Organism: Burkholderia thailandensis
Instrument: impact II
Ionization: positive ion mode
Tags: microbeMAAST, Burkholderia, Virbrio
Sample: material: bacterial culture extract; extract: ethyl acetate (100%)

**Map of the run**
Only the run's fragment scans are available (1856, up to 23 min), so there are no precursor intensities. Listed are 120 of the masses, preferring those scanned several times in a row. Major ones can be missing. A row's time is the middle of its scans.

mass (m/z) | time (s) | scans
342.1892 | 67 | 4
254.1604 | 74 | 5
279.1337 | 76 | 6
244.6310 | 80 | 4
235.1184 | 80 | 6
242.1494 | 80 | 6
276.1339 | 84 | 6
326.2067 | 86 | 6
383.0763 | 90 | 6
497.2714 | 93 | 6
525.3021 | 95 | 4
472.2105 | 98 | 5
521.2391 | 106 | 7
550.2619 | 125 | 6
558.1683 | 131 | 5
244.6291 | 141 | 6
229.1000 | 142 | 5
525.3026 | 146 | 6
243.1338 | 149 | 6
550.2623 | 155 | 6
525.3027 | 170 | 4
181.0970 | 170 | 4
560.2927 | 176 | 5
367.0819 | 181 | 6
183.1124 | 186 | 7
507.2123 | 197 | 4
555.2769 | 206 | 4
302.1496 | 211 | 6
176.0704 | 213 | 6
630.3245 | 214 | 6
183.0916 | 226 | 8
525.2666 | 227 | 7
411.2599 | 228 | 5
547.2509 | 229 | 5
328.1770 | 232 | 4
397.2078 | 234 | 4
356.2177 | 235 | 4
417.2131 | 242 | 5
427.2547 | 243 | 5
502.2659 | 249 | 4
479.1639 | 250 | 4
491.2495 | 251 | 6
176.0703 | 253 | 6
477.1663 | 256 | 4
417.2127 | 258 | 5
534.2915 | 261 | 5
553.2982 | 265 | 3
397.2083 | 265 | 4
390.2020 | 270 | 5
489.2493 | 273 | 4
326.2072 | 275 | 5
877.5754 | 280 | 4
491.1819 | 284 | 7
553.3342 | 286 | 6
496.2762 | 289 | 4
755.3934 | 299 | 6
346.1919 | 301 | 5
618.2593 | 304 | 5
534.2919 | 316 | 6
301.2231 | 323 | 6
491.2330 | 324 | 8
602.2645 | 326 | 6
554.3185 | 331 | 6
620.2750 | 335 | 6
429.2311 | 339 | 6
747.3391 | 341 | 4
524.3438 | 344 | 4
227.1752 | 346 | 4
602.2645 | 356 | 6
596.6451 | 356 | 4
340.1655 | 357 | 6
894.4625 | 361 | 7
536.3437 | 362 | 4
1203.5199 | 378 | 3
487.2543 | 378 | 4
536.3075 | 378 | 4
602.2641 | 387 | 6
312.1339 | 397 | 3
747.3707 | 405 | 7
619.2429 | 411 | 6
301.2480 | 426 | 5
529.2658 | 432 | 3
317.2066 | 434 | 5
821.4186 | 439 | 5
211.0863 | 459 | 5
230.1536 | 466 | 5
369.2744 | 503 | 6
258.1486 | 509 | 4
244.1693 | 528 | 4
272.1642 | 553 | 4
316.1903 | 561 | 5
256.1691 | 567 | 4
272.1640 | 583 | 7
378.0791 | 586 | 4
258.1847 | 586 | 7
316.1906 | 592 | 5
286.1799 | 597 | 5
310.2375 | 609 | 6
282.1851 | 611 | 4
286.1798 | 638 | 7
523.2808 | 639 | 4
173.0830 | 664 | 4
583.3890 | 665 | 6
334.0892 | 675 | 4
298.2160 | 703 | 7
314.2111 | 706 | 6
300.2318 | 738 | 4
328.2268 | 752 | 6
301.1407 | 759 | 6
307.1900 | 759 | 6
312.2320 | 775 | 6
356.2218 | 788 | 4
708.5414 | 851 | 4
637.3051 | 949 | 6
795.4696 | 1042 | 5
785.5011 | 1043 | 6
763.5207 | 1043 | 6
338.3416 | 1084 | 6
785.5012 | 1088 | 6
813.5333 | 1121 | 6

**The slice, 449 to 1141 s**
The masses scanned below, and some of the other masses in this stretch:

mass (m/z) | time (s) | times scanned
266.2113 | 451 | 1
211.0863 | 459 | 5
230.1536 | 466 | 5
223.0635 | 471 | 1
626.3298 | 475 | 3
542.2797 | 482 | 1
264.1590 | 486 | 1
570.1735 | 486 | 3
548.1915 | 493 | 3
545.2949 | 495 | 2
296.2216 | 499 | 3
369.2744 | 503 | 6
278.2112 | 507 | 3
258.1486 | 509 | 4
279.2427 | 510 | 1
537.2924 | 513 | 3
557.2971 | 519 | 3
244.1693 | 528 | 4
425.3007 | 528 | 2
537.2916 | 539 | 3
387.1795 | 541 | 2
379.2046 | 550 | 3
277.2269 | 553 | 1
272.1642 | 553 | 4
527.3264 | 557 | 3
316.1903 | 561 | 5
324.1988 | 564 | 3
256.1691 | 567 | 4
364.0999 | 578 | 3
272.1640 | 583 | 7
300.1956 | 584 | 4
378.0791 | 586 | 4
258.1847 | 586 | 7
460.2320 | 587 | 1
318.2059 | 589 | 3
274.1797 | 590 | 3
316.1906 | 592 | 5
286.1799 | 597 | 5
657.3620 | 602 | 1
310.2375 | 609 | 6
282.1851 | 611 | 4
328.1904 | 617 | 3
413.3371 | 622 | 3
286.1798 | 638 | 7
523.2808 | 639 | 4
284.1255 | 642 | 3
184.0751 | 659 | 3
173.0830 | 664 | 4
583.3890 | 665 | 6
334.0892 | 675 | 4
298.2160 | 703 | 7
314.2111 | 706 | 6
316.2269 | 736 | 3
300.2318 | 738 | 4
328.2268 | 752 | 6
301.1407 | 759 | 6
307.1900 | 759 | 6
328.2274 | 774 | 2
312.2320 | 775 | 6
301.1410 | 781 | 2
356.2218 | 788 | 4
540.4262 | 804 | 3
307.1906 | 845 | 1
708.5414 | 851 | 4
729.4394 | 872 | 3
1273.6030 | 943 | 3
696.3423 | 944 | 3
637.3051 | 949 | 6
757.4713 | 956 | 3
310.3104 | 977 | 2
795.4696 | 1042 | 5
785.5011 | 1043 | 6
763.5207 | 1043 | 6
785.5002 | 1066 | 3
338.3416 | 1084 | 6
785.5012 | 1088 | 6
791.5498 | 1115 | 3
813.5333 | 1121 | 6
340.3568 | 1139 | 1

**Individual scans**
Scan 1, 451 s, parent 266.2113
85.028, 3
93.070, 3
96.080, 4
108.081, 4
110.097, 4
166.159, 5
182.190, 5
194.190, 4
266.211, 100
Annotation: Best ion formula, uncertain: C16H28NO2+. Confidence 0.65.
Peaks: 85.028 = C4H5O2+; 93.070 = C7H9+; 96.080 = C6H10N+; 108.081 = C7H10N+; 110.097 = C7H12N+; 166.159 = C11H20N+; 182.190 = C12H24N+; 194.190 = C13H24N+; 266.211 = precursor

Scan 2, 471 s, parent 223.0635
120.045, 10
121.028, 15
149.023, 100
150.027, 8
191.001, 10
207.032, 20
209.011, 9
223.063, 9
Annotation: Likely metal adduct ion. Confidence 0.57.

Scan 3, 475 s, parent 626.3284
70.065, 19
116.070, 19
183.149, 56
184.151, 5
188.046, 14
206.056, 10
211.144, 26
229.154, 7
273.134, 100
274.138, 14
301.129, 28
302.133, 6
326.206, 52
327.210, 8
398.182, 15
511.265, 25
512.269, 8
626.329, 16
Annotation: Ion C31H44N7O7+, likely [M+H]+ of C31H43N7O7; structure open. Confidence 0.82.
Peaks: 70.065 = C4H8N+; 116.070 = C5H10NO2+; 183.149 = C10H19N2O+; 188.046 = C9H6N3O2+; 206.056 = C9H8N3O3+; 211.144 = C11H19N2O2+; 229.154 = C11H21N2O3+; 326.206 = C16H28N3O4+; 398.182 = C20H24N5O4+; 511.265 = C26H35N6O5+; 626.329 = precursor

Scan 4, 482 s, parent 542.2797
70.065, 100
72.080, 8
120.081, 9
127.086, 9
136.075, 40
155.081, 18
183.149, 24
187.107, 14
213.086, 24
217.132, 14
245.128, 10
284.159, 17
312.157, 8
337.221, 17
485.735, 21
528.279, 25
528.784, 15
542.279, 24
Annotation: Small ions: 136.075 C8H10NO+, 127.086 C6H11N2O+, 120.081 C8H10N+, 70.065 C4H8N+. Possible markers: 136.075 (tyrosine immonium), 70.065 (proline immonium). Formula: undetermined. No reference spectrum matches.

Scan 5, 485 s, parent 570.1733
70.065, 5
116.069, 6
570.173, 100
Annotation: The ion is C23H37N3NaO6S3+. This ion alone may not settle the call.

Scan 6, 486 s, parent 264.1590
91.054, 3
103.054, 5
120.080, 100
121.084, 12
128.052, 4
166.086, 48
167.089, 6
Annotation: [M+H]+ of C15H21NO3; a weak lead is 2-(4-methylpentanoylamino)-3-phenylpropanoic acid, CC(C)CCC(=O)NC(Cc1ccccc1)C(=O)O or something close to it. Confidence 0.53. Class: Carboxylic acids and derivatives.
Peaks: 103.054 = C8H7+; 120.080 = C8H10N+; 166.086 = C9H12NO2+

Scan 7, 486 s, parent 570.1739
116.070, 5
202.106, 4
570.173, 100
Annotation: Ion C23H37N3NaO6S3+, likely [M+Na]+ of C23H37N3O6S3; structure open. This ion alone may not settle the call. Confidence 0.79.
Peaks: 116.070 = C5H10NO2+; 570.173 = precursor

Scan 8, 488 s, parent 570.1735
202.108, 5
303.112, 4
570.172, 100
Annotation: Ion C23H37N3NaO6S3+, likely [M+Na]+ of C23H37N3O6S3; structure open. Confidence 0.91. Class: Peptidomimetics. This ion alone may not settle the call.
Peaks: 202.108 = C9H16NO4+; 303.112 = C19H15N2O2+; 570.172 = precursor

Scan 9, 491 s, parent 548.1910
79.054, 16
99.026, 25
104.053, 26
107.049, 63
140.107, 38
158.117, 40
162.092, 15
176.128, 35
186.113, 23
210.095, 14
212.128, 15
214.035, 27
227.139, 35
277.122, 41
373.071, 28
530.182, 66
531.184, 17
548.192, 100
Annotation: Ion C23H38N3O6S3+, likely [M+H]+ of C23H37N3O6S3; structure open. Confidence 0.98. Class: Peptidomimetics.
Peaks: 79.054 = C6H7+; 99.026 = C5H7S+; 104.053 = C4H10NS+; 107.049 = C7H7O+; 140.107 = C8H14NO+; 158.117 = C8H16NO2+; 162.092 = C10H12NO+; 176.128 = C8H18NO3+; 186.113 = C9H16NO3+; 210.095 = C11H16NOS+; 212.128 = C11H18NO3+; 227.139 = C11H19N2O3+; 373.071 = C15H21N2O3S3+; 530.182 = C23H36N3O5S3+; 548.192 = precursor

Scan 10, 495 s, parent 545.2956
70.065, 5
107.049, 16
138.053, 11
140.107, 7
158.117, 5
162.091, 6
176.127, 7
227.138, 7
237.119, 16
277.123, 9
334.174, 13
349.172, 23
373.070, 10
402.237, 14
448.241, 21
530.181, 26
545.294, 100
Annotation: Ion C26H42N4NaO7+, likely [M+Na]+ of C26H42N4O7; structure open. Confidence 0.98.
Peaks: 70.065 = C4H8N+; 107.049 = C7H7O+; 138.053 = C5H9NNaO2+; 140.107 = C8H14NO+; 158.117 = C8H16NO2+; 162.091 = C10H12NO+; 176.127 = C8H18NO3+; 227.138 = C11H19N2O3+; 237.119 = C7H17N4O5+; 277.123 = C19H17O2+; 334.174 = C15H25N3NaO4+; 349.172 = C13H25N4O7+; 402.237 = C20H33N3NaO4+; 448.241 = C21H35N3NaO6+; 545.294 = precursor

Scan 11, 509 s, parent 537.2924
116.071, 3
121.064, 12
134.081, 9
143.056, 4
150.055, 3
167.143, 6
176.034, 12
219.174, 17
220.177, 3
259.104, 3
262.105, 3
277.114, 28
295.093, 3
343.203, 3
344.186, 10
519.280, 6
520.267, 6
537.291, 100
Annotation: Precursor loses NH3 to 520.267. Small ions: 167.143 C11H19O+, 121.064 C8H9O+. Candidate ion formulas, none certain: C26H41N4O8+, score 0.18. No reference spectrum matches.

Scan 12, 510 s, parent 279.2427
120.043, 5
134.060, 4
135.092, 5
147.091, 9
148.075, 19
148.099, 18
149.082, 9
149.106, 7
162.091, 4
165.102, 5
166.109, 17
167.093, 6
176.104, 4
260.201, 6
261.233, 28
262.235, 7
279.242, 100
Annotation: Ion C17H31N2O+, likely [M+H]+ of C17H30N2O; structure open. Confidence 0.73.
Peaks: 134.060 = C8H8NO+; 135.092 = C8H11N2+; 147.091 = C9H11N2+; 148.075 = C9H10NO+; 148.099 = C9H12N2+•; 165.102 = C9H13N2O+; 166.109 = C9H14N2O+•; 261.233 = C17H29N2+; 279.242 = precursor

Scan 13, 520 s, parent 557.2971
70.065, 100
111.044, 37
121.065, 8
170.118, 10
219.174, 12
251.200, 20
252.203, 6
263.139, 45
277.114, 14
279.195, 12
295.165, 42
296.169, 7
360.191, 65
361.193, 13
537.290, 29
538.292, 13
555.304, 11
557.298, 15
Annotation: Ion C29H41N4O7+, likely [M+H]+ of C29H40N4O7; structure open. Confidence 0.80.
Peaks: 70.065 = C4H8N+; 111.044 = C6H7O2+; 121.065 = C8H9O+; 170.118 = C9H16NO2+; 219.174 = C15H23O+; 251.200 = C16H27O2+; 263.139 = C14H19N2O3+; 277.114 = C9H17N4O6+; 279.195 = C17H27O3+; 295.165 = C15H23N2O4+; 360.191 = C19H26N3O4+; 557.298 = precursor

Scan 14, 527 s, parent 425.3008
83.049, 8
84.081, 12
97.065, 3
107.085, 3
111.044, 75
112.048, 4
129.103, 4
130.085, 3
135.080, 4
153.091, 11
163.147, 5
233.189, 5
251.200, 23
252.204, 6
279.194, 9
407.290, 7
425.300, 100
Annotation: Best ion formula, uncertain: C23H41N2O5+. Confidence 0.66.
Peaks: 83.049 = C5H7O+; 84.081 = C5H10N+; 111.044 = C6H7O2+; 135.080 = C9H11O+; 153.091 = C9H13O2+; 163.147 = C12H19+; 233.189 = C16H25O+; 251.200 = C16H27O2+; 407.290 = C23H39N2O4+; 425.300 = precursor

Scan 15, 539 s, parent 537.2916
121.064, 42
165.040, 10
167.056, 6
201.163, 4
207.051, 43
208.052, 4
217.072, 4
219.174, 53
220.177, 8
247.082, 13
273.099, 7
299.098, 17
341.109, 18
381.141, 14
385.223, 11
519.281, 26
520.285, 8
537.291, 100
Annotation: Ion C26H41N4O8+, likely [M+H]+ of C26H40N4O8; structure open. Confidence 0.72.
Peaks: 121.064 = C8H9O+; 167.056 = C6H7N4O2+; 201.163 = C15H21+; 217.072 = C10H9N4O2+; 219.174 = C15H23O+; 247.082 = C11H11N4O3+; 273.099 = C13H13N4O3+; 299.098 = C11H15N4O6+; 341.109 = C13H17N4O7+; 381.141 = C16H21N4O7+; 385.223 = C21H29N4O3+; 519.281 = C26H39N4O7+; 537.291 = precursor

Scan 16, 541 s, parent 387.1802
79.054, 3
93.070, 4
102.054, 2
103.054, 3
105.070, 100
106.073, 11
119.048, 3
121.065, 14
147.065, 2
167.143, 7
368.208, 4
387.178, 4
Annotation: [M+H]+ of C22H26O6; best candidate, uncertain: Cc1ccc(C2OC3COC(c4ccc(C)cc4)OC3C(C(O)CO)O2)cc1. Confidence 0.51.
Peaks: 105.070 = C8H9+; 121.065 = C8H9O+; 167.143 = C11H19O+; 387.178 = precursor
Candidates for C22H26O6 [M+H]+, with the chance of each: 51% Cc1ccc(C2OC3COC(c4ccc(C)cc4)OC3C(C(O)CO)O2)cc1; 5% Cc1ccc(C2OCC(C3OC(c4ccc(C)cc4)OC3C(O)CO)O2)cc1; 4% Cc1ccc(C2OCC(C(O)C(O)C3COC(c4ccc(C)cc4)O3)O2)cc1; 40% not listed

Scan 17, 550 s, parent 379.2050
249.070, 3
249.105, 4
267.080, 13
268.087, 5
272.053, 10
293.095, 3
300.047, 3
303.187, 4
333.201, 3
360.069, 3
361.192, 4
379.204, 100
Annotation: Best ion formula, uncertain: C20H31N2O3S+. A better scan would help confirm this. Confidence 0.72.
Peaks: 249.070 = C12H13N2O2S+; 249.105 = C13H17N2OS+; 267.080 = C12H15N2O3S+; 268.087 = C12H16N2O3S+•; 293.095 = C14H17N2O3S+; 379.204 = precursor

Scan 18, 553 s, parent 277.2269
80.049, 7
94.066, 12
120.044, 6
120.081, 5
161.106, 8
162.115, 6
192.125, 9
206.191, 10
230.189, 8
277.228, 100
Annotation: Best ion formula, uncertain: C17H29N2O+. Confidence 0.82.
Peaks: 80.049 = C5H6N+; 94.066 = C6H8N+; 120.044 = C7H6NO+; 120.081 = C8H10N+; 162.115 = C10H14N2+•; 192.125 = C11H16N2O+•; 206.191 = C14H24N+; 230.189 = C16H24N+; 277.228 = precursor

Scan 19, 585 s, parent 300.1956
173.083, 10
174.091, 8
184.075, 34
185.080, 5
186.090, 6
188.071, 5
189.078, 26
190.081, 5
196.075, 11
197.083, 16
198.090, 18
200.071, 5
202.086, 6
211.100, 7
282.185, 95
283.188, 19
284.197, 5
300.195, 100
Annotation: Precursor loses H2O to 282.185. Candidate ion formulas, none certain: C19H26NO2+, score 0.95. If right, neutral C19H25NO2, [M+H]+. Assuming C19H26NO2+: assigned product ions: 282.185 C19H24NO+, 202.086 C12H12NO2+, 200.071 C12H10NO2+, 188.071 C11H10NO2+, 184.075 C12H10NO+, 174.091 C11H12NO+. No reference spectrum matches.

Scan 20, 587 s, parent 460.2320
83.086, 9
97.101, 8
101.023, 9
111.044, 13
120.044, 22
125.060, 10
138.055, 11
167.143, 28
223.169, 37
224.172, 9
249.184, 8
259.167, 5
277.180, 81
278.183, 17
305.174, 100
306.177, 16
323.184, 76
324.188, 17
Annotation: Best ion formula, uncertain: C25H34NO7+. Confidence 0.74.
Peaks: 83.086 = C6H11+; 97.101 = C7H13+; 101.023 = C4H5O3+; 111.044 = C6H7O2+; 120.044 = C7H6NO+; 125.060 = C7H9O2+; 138.055 = C7H8NO2+; 167.143 = C11H19O+; 223.169 = C14H23O2+; 249.184 = C16H25O2+; 277.180 = C17H25O3+; 305.174 = C18H25O4+; 323.184 = C18H27O5+

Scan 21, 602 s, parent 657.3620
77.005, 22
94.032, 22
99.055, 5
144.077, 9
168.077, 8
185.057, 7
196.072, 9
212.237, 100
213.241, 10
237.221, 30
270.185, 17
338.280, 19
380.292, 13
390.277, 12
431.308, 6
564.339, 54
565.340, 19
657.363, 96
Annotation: Small ions: 144.077 C5H10N3O2+, 99.055 C4H7N2O+. Formula: undetermined. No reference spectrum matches.

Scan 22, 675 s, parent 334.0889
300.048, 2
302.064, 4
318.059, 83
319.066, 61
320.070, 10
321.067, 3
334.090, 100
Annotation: Ion C20H16NO2S+, likely [M+H]+ of C20H15NO2S; structure open.

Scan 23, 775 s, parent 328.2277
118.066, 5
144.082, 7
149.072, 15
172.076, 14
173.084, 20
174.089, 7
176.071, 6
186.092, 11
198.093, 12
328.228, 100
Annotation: Best ion formula, uncertain: C21H30NO2+. A better scan would help confirm this.

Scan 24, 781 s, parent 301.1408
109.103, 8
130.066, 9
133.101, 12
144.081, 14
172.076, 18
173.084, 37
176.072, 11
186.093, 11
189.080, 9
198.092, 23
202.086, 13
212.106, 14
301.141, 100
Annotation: Reads as calcium adduct ion (CaC10H26N2O4Na+). Confidence 0.57.

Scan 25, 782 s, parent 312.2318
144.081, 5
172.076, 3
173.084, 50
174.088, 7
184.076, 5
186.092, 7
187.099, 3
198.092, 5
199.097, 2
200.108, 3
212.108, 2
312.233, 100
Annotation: [M+H]+ of C21H29NO; a weak lead is CCCCCCCCC=CCc1[nH]c2ccccc2c(=O)c1C or something close to it. Confidence 0.56. Class: Quinolines and derivatives.
Peaks: 144.081 = C10H10N+; 172.076 = C11H10NO+; 173.084 = C11H11NO+•; 184.076 = C12H10NO+; 186.092 = C12H12NO+; 198.092 = C13H12NO+; 200.108 = C13H14NO+; 312.233 = precursor

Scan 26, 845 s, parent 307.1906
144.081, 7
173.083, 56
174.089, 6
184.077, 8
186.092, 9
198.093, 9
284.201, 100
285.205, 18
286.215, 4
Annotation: Best ion formula, uncertain: C18H27O4+. A better scan would help confirm this. Much of the strong signal is not assigned to this ion.

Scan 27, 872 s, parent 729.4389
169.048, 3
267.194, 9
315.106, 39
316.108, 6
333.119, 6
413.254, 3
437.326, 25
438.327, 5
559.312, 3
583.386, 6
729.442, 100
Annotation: Ion C36H66NaO13+, likely [M+Na]+ of C36H66O13; structure open.

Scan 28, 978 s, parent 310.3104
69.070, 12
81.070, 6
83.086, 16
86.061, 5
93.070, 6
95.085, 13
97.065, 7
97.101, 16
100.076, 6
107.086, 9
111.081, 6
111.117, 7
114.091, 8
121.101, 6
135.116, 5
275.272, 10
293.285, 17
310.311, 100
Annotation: Likely the lipid FA 20:1 amide (C20H39NO, [M+H]+). Confidence 0.89.
Peaks: 69.070 = C5H9+; 81.070 = C6H9+; 83.086 = C6H11+; 86.061 = C4H8NO+; 93.070 = C7H9+; 95.085 = C7H11+; 97.065 = C6H9O+; 97.101 = C7H13+; 100.076 = C5H10NO+; 107.086 = C8H11+; 111.117 = C8H15+; 114.091 = C6H12NO+; 121.101 = C9H13+; 135.116 = C10H15+; 293.285 = C20H37O+; 310.311 = precursor

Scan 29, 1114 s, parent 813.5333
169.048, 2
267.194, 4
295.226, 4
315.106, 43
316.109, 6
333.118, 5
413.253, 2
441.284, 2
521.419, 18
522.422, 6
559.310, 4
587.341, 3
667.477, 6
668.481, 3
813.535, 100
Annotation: Ion C42H78NaO13+, likely [M+Na]+ of C42H78O13; structure open.

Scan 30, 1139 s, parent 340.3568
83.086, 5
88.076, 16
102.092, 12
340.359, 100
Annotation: Ion C22H46NO+, likely [M+H]+ of C22H45NO; structure open. Confidence 0.84.
Peaks: 83.086 = C6H11+; 88.076 = C4H10NO+; 102.092 = C5H12NO+; 340.359 = precursor
Candidates for C22H45NO [M+H]+, with the chance of each: 35% 4-octadecylmorpholine, CCCCCCCCCCCCCCCCCCN1CCOCC1; 31% Docosanamide, CCCCCCCCCCCCCCCCCCCCCC(N)=O; 10% 4-(16-methylheptadecyl)morpholine, CC(C)CCCCCCCCCCCCCCCN1CCOCC1; 24% not listed

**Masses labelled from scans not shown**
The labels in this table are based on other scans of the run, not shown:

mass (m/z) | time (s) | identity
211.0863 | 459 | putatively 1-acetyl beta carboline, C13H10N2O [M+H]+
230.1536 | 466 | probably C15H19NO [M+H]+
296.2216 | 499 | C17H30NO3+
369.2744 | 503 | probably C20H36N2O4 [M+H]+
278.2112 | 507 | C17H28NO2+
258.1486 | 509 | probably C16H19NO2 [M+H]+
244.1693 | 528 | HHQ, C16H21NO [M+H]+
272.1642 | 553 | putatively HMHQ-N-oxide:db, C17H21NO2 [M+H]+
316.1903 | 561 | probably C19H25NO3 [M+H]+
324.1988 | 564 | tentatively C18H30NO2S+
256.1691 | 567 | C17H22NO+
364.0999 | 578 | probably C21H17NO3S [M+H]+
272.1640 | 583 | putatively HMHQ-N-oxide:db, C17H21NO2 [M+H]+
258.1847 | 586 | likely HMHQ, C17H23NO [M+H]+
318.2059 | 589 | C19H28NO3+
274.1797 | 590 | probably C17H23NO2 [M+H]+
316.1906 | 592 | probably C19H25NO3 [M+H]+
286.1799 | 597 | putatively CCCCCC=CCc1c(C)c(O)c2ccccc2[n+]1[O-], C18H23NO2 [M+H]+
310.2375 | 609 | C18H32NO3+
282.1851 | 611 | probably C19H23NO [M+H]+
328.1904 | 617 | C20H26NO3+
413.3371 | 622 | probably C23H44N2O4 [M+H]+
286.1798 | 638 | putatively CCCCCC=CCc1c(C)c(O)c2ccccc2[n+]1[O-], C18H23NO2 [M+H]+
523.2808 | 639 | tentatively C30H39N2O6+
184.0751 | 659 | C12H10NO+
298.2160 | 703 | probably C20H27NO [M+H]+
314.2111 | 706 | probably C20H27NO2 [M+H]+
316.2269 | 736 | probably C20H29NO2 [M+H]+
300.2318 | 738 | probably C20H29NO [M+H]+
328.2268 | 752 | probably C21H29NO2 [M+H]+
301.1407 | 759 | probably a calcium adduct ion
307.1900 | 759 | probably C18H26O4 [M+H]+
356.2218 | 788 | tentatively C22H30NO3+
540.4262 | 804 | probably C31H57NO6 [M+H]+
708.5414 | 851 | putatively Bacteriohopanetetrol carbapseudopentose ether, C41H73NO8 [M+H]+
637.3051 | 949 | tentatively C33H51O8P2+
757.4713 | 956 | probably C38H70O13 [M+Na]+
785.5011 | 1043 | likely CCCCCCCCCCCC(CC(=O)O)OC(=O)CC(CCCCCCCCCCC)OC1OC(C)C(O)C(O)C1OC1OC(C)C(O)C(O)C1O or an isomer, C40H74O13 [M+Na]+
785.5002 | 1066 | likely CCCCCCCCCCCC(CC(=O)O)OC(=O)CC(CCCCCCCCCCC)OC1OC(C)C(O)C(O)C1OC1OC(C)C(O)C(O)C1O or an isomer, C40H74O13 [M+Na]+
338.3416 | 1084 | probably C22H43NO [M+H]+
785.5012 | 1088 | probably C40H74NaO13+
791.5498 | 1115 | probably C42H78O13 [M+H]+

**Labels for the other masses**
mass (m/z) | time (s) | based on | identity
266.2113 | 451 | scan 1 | tentatively C16H28NO2+
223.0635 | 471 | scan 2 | probably a metal adduct ion
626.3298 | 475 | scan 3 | probably C31H43N7O7 [M+H]+
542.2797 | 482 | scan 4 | unknown
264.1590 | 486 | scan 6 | tentatively 2-(4-methylpentanoylamino)-3-phenylpropanoic acid or an isomer, C15H21NO3 [M+H]+
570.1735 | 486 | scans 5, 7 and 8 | probably C23H37N3O6S3 [M+Na]+
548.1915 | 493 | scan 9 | probably C23H37N3O6S3 [M+H]+
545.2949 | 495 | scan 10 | probably C26H42N4O7 [M+Na]+
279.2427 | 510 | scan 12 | probably C17H30N2O [M+H]+
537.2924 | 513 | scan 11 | unknown
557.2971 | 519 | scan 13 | probably C29H40N4O7 [M+H]+
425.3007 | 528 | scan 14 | tentatively C23H41N2O5+
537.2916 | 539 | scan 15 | probably C26H40N4O8 [M+H]+
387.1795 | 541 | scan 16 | tentatively Cc1ccc(C2OC3COC(c4ccc(C)cc4)OC3C(C(O)CO)O2)cc1, C22H26O6 [M+H]+
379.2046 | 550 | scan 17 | tentatively C20H31N2O3S+
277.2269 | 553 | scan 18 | tentatively C17H29N2O+
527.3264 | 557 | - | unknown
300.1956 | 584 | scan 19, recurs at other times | unknown (perhaps background, or a peak's tail)
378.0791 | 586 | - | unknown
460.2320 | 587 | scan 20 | tentatively C25H34NO7+
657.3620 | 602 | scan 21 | unknown
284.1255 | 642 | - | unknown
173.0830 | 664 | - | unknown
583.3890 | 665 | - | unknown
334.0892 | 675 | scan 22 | probably C20H15NO2S [M+H]+
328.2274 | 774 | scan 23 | tentatively C21H30NO2+
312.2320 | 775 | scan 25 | tentatively CCCCCCCCC=CCc1[nH]c2ccccc2c(=O)c1C or an isomer, C21H29NO [M+H]+
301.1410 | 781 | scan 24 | probably a calcium adduct ion
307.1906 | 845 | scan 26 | tentatively C18H27O4+ (the spectrum may be mixed)
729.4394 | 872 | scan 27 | probably C36H66O13 [M+Na]+
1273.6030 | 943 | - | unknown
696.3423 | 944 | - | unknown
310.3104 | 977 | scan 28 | likely FA 20:1 amide, C20H39NO [M+H]+, usually a lab contaminant
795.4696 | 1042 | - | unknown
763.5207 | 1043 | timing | probably [M+H]+ of the molecule that gives 785.5011 (C40H74O13)
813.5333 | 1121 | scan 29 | probably C42H78O13 [M+Na]+
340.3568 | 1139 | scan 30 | probably C22H45NO [M+H]+

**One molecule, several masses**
- At 1043 s, 2 masses probably come from one molecule, likely CCCCCCCCCCCC(CC(=O)O)OC(=O)CC(CCCCCCCCCCC)OC1OC(C)C(O)C(O)C1OC1OC(C)C(O)C(O)C1O or an isomer (C40H74O13): 785.5011 [M+Na]+ and 763.5207 [M+H]+.